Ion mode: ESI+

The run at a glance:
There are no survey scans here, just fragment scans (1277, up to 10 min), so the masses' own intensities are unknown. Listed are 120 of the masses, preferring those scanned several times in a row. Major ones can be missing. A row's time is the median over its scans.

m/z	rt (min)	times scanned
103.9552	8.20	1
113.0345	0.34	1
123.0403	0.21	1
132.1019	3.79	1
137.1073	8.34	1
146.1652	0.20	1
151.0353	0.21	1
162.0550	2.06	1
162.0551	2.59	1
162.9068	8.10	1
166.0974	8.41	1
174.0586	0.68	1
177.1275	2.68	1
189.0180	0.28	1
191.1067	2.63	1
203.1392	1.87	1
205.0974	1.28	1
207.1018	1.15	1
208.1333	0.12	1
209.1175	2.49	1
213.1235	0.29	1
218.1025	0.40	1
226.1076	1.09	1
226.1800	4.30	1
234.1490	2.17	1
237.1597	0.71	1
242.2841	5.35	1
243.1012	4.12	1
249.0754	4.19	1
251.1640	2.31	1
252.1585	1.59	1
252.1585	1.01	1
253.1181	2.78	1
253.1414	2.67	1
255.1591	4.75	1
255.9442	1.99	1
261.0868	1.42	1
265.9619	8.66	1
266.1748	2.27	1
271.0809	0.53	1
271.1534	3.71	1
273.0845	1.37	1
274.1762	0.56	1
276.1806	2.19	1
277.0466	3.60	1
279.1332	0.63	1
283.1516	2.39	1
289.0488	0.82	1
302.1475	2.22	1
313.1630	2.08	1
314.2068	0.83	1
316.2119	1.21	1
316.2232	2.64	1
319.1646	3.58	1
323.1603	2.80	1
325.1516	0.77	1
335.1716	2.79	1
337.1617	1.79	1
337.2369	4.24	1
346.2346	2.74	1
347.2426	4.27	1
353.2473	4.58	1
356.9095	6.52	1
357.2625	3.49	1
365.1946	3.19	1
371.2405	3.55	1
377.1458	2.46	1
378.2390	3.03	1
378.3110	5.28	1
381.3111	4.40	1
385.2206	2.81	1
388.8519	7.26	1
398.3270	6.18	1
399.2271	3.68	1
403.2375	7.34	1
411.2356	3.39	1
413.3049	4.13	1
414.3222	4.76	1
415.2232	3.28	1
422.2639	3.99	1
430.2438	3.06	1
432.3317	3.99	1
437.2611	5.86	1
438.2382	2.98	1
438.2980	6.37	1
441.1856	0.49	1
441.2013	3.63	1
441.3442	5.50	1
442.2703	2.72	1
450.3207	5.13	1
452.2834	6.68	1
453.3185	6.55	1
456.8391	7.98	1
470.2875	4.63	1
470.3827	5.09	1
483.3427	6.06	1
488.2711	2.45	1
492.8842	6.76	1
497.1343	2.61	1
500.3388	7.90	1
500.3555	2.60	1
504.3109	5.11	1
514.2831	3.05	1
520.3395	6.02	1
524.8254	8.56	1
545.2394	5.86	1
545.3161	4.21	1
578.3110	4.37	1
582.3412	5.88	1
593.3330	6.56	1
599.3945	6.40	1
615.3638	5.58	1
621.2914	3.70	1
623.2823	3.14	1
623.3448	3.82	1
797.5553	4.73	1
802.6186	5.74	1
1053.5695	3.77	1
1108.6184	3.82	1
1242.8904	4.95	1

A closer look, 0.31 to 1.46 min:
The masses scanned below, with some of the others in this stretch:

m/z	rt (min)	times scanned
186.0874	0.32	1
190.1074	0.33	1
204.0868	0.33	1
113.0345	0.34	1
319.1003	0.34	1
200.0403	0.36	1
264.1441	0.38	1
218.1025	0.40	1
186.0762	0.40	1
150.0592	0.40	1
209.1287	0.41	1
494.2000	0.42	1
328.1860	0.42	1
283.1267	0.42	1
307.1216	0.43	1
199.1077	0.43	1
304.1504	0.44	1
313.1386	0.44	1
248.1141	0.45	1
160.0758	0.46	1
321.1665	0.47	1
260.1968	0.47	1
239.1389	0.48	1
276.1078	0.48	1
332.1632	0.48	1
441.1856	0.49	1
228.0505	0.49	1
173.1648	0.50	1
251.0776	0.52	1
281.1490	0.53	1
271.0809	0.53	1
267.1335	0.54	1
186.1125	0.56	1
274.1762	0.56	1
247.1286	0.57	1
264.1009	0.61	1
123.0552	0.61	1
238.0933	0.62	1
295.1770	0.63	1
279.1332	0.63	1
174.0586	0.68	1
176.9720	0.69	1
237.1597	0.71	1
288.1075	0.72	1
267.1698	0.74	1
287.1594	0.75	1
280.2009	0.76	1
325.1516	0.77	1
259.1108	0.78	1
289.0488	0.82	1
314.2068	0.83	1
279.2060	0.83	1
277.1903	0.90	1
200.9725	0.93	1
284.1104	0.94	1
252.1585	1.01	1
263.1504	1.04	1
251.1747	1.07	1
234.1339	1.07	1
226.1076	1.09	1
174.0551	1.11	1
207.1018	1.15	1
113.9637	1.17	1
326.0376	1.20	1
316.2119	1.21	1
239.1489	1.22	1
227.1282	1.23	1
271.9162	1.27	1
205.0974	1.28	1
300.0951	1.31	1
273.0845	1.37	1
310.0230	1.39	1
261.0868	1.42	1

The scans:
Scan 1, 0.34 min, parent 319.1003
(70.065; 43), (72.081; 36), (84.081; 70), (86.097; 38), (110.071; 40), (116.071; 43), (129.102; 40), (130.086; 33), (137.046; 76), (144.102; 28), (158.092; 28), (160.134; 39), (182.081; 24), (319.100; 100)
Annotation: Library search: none. No confident formula. By mass alone: 116.071 C5H10NO2+, 86.097 C5H12N+, 84.081 C5H10N+, 72.081 C4H10N+, 70.065 C4H8N+. Commonly read as 86.097 (leucine or isoleucine immonium), 84.081 (lysine or pipecolate immonium), 70.065 (proline immonium), though other structures fit.

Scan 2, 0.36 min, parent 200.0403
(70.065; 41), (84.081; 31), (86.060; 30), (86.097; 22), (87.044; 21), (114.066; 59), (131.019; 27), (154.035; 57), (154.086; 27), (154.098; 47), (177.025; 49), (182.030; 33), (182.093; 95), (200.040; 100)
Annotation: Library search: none. No confident formula. Losses from the precursor: H2O to 182.030, CH2O2 to 154.035.

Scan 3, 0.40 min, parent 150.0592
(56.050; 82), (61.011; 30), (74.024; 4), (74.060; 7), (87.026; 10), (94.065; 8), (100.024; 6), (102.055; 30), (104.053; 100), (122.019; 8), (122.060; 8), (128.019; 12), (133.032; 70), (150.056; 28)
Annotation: C5H12NO2S+; most likely C5H11NO2S as [M+H]+. No structure assigned.
Possible structures for C5H11NO2S [M+H]+ (probability):
  Methionine, CSCCC(N)C(=O)O, p=0.15
  not listed, p=0.85

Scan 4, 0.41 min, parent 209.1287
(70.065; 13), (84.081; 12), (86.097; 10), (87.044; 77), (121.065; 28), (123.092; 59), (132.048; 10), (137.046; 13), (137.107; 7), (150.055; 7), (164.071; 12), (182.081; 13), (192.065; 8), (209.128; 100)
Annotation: Fragments: 164.071 C9H10NO2+, 123.092 C7H11N2+, 121.065 C8H9O+, 87.044 C4H7O2+, 84.081 C5H10N+, 70.065 C4H8N+. Ion formula probably C11H17N2O2+.

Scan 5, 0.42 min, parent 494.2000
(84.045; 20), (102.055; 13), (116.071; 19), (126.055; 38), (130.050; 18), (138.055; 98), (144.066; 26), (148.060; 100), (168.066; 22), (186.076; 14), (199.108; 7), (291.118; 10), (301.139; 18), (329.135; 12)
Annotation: Assigned product ions: 148.060 C5H10NO4+, 138.055 C7H8NO2+. [M+H]+ of C19H31N3O12; a weak lead is CC(=O)NC1C(O)OC(CO)C(O)C1OC(C)C(=O)NC(C)C(=O)NC(CCC(=O)O)C(=O)O or something close to it.

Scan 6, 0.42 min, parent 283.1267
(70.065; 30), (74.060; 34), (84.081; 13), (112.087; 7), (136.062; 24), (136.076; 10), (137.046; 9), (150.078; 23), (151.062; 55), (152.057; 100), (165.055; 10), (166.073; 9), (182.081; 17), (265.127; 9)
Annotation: Fragments: 182.081 C9H12NO3+, 74.060 C3H8NO+, 70.065 C4H8N+. The ion is C13H19N2O5+.

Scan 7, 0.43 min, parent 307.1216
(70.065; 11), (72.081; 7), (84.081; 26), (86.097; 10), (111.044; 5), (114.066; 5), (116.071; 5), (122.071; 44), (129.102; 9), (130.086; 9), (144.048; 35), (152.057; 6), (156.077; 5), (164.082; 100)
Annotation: Assigned product ions: 164.082 C8H10N3O+, 144.048 C6H10NOS+, 122.071 C6H8N3+, 84.081 C5H10N+. C14H19N4O2S+; most likely C14H19N4O2S as [M]+. No structure assigned.
Possible structures for C14H19N4O2S [M]+ (probability):
  CC(=O)Nc1nc(C)ncc1C[n+]1csc(CCO)c1C (in silico), p=0.16
  CC(=O)OCCc1sc[n+](Cc2cnc(C)nc2N)c1C, p=0.08
  CC(=O)Nc1ccc(C[n+]2csc(CCO)c2C)c(N)n1, p=0.05
  not listed, p=0.71

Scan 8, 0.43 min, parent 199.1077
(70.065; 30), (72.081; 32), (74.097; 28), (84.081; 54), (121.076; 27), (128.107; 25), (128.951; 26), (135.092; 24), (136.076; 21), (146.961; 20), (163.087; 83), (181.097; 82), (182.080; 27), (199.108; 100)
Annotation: Assigned ions: 181.097 C9H13N2O2+, 163.087 C9H11N2O+, 84.081 C5H10N+, 74.097 C4H12N+, 72.081 C4H10N+, 70.065 C4H8N+. The ion is C9H15N2O3+.

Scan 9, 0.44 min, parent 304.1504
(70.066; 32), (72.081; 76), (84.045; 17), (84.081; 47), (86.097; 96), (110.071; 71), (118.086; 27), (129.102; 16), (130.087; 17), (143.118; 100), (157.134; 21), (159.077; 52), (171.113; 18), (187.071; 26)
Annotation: Fragment formulas: 143.118 C7H15N2O+, 110.071 C5H8N3+, 86.097 C5H12N+, 72.081 C4H10N+. C12H22N3O6+; most likely C12H21N3O6 as [M+H]+. No structure assigned.

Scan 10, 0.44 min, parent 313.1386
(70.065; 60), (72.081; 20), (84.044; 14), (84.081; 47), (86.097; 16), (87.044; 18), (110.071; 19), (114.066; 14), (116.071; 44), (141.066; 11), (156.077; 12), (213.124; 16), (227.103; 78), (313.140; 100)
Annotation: Ion formula probably C14H21N2O6+. The call may need more than this one scan.

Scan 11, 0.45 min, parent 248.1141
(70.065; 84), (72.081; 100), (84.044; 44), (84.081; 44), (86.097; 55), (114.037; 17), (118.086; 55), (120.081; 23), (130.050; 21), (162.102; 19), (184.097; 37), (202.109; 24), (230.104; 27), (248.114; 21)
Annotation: Ion formula probably C10H18NO6+. The call may need more than this one scan.
Possible structures for C10H17NO6 [M+H]+ (probability):
  CCC(C)C(NC(=O)C(O)CC(=O)O)C(=O)O (in silico), p=0.10
  CCC(C)C(NC(=O)CC(O)C(=O)O)C(=O)O, p=0.03
  not listed, p=0.87

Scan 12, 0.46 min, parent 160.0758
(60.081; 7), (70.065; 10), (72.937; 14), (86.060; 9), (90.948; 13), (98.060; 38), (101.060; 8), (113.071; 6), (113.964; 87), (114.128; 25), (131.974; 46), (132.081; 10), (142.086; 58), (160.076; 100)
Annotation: The ion is C10H10NO+. This scan alone may not settle the call. Some main peaks are unassigned, so the spectrum may be mixed.

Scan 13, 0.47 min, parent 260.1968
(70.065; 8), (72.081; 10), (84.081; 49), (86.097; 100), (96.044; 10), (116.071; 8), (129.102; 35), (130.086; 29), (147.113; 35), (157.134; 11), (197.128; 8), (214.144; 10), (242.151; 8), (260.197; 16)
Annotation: Fragments: 86.097 C5H12N+, 84.081 C5H10N+. [M+H]+ of C12H25N3O3. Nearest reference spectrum Lysyl-Isoleucine, C(C)(CC)C(NC(=O)C(N)CCCCN)C(=O)O; the fit is partial, so an isomer is as likely. Ambiguous: isoleucyl-lysine (CCC(C)C(N)C(=O)NC(CCCCN)C(=O)O) fits too.

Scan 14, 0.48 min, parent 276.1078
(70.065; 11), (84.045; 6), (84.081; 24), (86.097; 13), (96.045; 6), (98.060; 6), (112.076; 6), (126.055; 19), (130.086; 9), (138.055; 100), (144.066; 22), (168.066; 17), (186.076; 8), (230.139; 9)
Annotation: Peaks explained: 138.055 C7H8NO2+, 84.081 C5H10N+. The ion is C11H18NO7+.

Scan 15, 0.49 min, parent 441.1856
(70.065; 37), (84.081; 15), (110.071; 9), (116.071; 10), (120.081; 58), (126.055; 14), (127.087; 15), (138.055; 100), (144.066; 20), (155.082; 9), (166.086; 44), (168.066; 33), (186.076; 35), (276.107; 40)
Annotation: Assigned product ions: 138.055 C7H8NO2+, 120.081 C8H10N+. C20H29N2O9+; most likely C20H28N2O9 as [M+H]+. No structure assigned.

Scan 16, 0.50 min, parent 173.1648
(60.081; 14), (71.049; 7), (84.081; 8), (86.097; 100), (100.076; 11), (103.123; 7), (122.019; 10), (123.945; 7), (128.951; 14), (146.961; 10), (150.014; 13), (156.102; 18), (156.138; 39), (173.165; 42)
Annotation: Assigned product ions: 156.138 C9H18NO+, 100.076 C5H10NO+, 86.097 C5H12N+, 60.081 C3H10N+. C9H21N2O+; most likely C9H20N2O as [M+H]+. No structure assigned. Likely class: Carboximidic acids and derivatives.

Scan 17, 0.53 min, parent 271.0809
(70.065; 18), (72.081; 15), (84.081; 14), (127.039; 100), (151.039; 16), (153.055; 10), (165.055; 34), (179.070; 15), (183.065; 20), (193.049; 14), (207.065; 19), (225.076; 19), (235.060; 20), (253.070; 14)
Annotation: Peaks explained: 235.060 C12H11O5+, 225.076 C11H13O5+, 207.065 C11H11O4+, 183.065 C9H11O4+, 165.055 C9H9O3+, 127.039 C6H7O3+. Ion C12H15O7+; neutral C12H14O7, RDBE 6; structure open.

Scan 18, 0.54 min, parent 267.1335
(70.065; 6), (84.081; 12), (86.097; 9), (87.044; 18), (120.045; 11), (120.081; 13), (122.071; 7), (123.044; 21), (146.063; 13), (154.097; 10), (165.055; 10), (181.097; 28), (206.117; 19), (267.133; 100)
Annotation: Fragments: 181.097 C9H13N2O2+, 123.044 C7H7O2+. C13H19N2O4+; most likely C13H18N2O4 as [M+H]+. No structure assigned.
Possible structures for C13H18N2O4 [M+H]+ (probability):
  2-(4-aminobutanoylamino)-3-(4-hydroxyphenyl)propanoic acid, NCCCC(=O)NC(Cc1ccc(O)cc1)C(=O)O, p=0.44
  CC(CC(N)=O)NC(Cc1ccc(O)cc1)C(=O)O, p=0.10
  not listed, p=0.46

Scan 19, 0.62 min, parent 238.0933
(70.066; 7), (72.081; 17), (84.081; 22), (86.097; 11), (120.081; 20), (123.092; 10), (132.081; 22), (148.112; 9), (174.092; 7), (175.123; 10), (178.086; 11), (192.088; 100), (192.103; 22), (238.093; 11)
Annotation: Fragment formulas: 192.088 C8H10N5O+, 123.092 C7H11N2+, 84.081 C5H10N+, 70.066 C4H8N+. C9H12N5O3+; most likely C9H11N5O3 as [M+H]+. No structure assigned.
Possible structures for C9H11N5O3 [M+H]+ (probability):
  Sepiapterin, CC(O)C(=O)C1=Nc2c([nH]c(N)nc2=O)NC1, p=0.36
  not listed, p=0.64

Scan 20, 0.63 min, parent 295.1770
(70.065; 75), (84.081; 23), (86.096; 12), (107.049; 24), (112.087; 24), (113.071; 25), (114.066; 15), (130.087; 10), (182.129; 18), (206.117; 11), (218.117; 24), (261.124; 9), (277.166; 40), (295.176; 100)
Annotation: Peaks explained: 277.166 C14H21N4O2+, 113.071 C5H9N2O+, 107.049 C7H7O+, 70.065 C4H8N+. Level 4: C14H22N4O3 | [M+H]+.

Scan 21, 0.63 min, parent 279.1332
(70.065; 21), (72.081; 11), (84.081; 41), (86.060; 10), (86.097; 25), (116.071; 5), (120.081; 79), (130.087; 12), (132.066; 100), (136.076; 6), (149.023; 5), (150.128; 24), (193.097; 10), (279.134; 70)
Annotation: Peaks explained: 132.066 C5H10NO3+, 120.081 C8H10N+. C14H19N2O4+; most likely C14H18N2O4 as [M+H]+. No structure assigned. Likely class: Carboxylic acids and derivatives.
Possible structures for C14H18N2O4 [M+H]+ (probability):
  NC(Cc1ccccc1)C(=O)N1CC(O)CC1C(=O)O, p=0.39
  not listed, p=0.61

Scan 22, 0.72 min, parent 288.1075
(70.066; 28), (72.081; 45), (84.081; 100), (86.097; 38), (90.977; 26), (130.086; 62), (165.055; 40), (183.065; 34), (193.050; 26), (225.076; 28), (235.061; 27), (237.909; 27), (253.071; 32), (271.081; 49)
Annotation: Peaks explained: 271.081 C12H15O7+, 253.071 C12H13O6+, 183.065 C9H11O4+, 165.055 C9H9O3+. The ion is C12H18NO7+.

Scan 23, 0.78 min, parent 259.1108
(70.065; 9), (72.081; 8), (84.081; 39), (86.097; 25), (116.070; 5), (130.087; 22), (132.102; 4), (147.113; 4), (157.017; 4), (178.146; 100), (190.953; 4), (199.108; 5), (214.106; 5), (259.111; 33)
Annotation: Peaks explained: 199.108 C9H15N2O3+, 130.087 C6H12NO2+, 86.097 C5H12N+, 84.081 C5H10N+, 72.081 C4H10N+, 70.065 C4H8N+. Formula only (level 4): ion C11H19N2O3S+; adduct uncertain.

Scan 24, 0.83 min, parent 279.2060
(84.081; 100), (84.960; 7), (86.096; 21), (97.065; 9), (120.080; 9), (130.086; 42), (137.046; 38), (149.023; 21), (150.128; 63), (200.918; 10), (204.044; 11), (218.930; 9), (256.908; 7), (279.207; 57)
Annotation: Fragments: 150.128 C10H16N+, 130.086 C6H12NO2+, 84.081 C5H10N+. The ion is C16H27N2O2+.

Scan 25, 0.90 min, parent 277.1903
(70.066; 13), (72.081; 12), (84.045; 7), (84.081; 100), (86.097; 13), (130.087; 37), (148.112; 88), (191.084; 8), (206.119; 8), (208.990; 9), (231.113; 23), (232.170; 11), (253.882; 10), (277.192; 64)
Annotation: Fragment formulas: 148.112 C10H14N+, 130.087 C6H12NO2+, 86.097 C5H12N+, 84.081 C5H10N+, 72.081 C4H10N+, 70.066 C4H8N+. The ion is C16H25N2O2+.

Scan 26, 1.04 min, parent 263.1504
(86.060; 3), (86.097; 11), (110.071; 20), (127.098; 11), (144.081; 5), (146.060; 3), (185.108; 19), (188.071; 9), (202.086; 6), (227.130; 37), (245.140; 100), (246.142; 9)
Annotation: Assigned ions: 245.140 C13H17N4O+, 227.130 C13H15N4+. Best formula C13H18N4O2 as [M+H]+; not identified further.

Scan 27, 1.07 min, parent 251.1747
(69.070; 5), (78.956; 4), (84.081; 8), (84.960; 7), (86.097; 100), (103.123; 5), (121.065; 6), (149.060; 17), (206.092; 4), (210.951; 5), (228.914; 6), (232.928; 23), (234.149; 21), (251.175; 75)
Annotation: Fragments: 234.149 C14H20NO2+, 149.060 C9H9O2+, 86.097 C5H12N+. The ion is C14H23N2O2+.
Possible structures for C14H22N2O2 [M+H]+ (probability):
  N-(5-aminopentyl)-2-(4-methoxyphenyl)acetamide, COc1ccc(CC(=O)NCCCCCN)cc1, p=0.07
  N-(5-aminopentyl)-2-(3-methoxyphenyl)acetamide, COc1cccc(CC(=O)NCCCCCN)c1, p=0.05
  NCCCCCNC(=O)C(O)Cc1ccccc1 (in silico), p=0.04
  NCCCCCNC(=O)CCc1ccccc1O (in silico), p=0.03
  not listed, p=0.81

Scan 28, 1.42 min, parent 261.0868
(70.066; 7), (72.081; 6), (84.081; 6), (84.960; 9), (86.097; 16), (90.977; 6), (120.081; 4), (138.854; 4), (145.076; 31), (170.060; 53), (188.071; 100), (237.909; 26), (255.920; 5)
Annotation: Fragments: 188.071 C11H10NO2+, 170.060 C11H8NO+, 145.076 C9H9N2+, 70.066 C4H8N+. Ion formula probably C13H13N2O4+.

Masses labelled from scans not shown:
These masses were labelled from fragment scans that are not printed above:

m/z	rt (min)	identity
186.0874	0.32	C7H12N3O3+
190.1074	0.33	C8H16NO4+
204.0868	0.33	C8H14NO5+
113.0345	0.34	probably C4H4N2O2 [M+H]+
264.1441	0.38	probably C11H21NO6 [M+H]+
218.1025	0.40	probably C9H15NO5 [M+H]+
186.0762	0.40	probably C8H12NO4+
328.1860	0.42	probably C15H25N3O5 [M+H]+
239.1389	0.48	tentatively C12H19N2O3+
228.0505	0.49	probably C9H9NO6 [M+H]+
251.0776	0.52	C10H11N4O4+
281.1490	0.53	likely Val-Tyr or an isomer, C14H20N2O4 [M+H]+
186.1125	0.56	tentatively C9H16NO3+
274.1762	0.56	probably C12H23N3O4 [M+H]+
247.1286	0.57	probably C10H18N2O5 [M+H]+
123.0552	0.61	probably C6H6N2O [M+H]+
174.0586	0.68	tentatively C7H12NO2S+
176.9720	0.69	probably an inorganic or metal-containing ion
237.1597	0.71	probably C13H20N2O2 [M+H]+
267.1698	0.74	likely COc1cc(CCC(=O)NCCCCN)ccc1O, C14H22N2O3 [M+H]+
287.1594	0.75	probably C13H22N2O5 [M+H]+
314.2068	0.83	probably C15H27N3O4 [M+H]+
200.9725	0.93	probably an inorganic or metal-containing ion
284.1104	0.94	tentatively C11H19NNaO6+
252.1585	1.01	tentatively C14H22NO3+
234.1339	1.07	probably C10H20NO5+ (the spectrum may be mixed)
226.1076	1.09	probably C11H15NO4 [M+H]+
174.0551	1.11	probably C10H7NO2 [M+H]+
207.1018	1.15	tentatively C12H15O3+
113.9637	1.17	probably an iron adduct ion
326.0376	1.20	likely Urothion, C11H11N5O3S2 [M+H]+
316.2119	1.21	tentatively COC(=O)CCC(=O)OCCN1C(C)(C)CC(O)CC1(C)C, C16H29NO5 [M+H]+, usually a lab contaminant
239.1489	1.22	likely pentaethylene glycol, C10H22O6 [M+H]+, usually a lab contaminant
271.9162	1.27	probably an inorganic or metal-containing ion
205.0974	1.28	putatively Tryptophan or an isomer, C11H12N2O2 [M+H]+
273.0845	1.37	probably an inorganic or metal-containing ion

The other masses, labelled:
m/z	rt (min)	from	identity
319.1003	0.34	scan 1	unassigned
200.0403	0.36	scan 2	unassigned
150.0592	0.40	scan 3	probably C5H11NO2S [M+H]+
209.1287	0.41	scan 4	tentatively C11H17N2O2+
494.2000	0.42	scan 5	tentatively CC(=O)NC1C(O)OC(CO)C(O)C1OC(C)C(=O)NC(C)C(=O)NC(CCC(=O)O)C(=O)O or an isomer, C19H31N3O12 [M+H]+
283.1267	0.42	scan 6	probably C13H19N2O5+
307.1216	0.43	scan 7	probably C14H19N4O2S [M]+
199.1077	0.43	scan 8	C9H15N2O3+
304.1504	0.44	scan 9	probably C12H21N3O6 [M+H]+
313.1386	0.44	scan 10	tentatively C14H21N2O6+
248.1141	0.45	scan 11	tentatively C10H18NO6+
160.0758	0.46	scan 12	probably C10H10NO+ (the spectrum may be mixed)
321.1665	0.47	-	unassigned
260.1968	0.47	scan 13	tentatively Lysyl-Isoleucine or an isomer, C12H25N3O3 [M+H]+
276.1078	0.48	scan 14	C11H18NO7+
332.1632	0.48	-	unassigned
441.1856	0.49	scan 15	probably C20H28N2O9 [M+H]+
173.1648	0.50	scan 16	probably C9H20N2O [M+H]+
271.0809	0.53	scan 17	C12H15O7+
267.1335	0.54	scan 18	probably C13H18N2O4 [M+H]+
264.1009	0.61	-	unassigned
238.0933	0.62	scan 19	probably C9H11N5O3 [M+H]+
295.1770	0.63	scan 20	probably C14H22N4O3 [M+H]+
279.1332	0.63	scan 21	probably C14H18N2O4 [M+H]+
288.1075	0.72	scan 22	C12H18NO7+
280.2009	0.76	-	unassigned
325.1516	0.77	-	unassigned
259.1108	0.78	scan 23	C11H19N2O3S+
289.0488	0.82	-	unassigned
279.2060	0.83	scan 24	C16H27N2O2+
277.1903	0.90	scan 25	C16H25N2O2+
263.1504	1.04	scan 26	probably C13H18N4O2 [M+H]+
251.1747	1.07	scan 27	C14H23N2O2+
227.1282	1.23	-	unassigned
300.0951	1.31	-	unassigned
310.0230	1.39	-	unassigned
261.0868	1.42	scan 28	tentatively C13H13N2O4+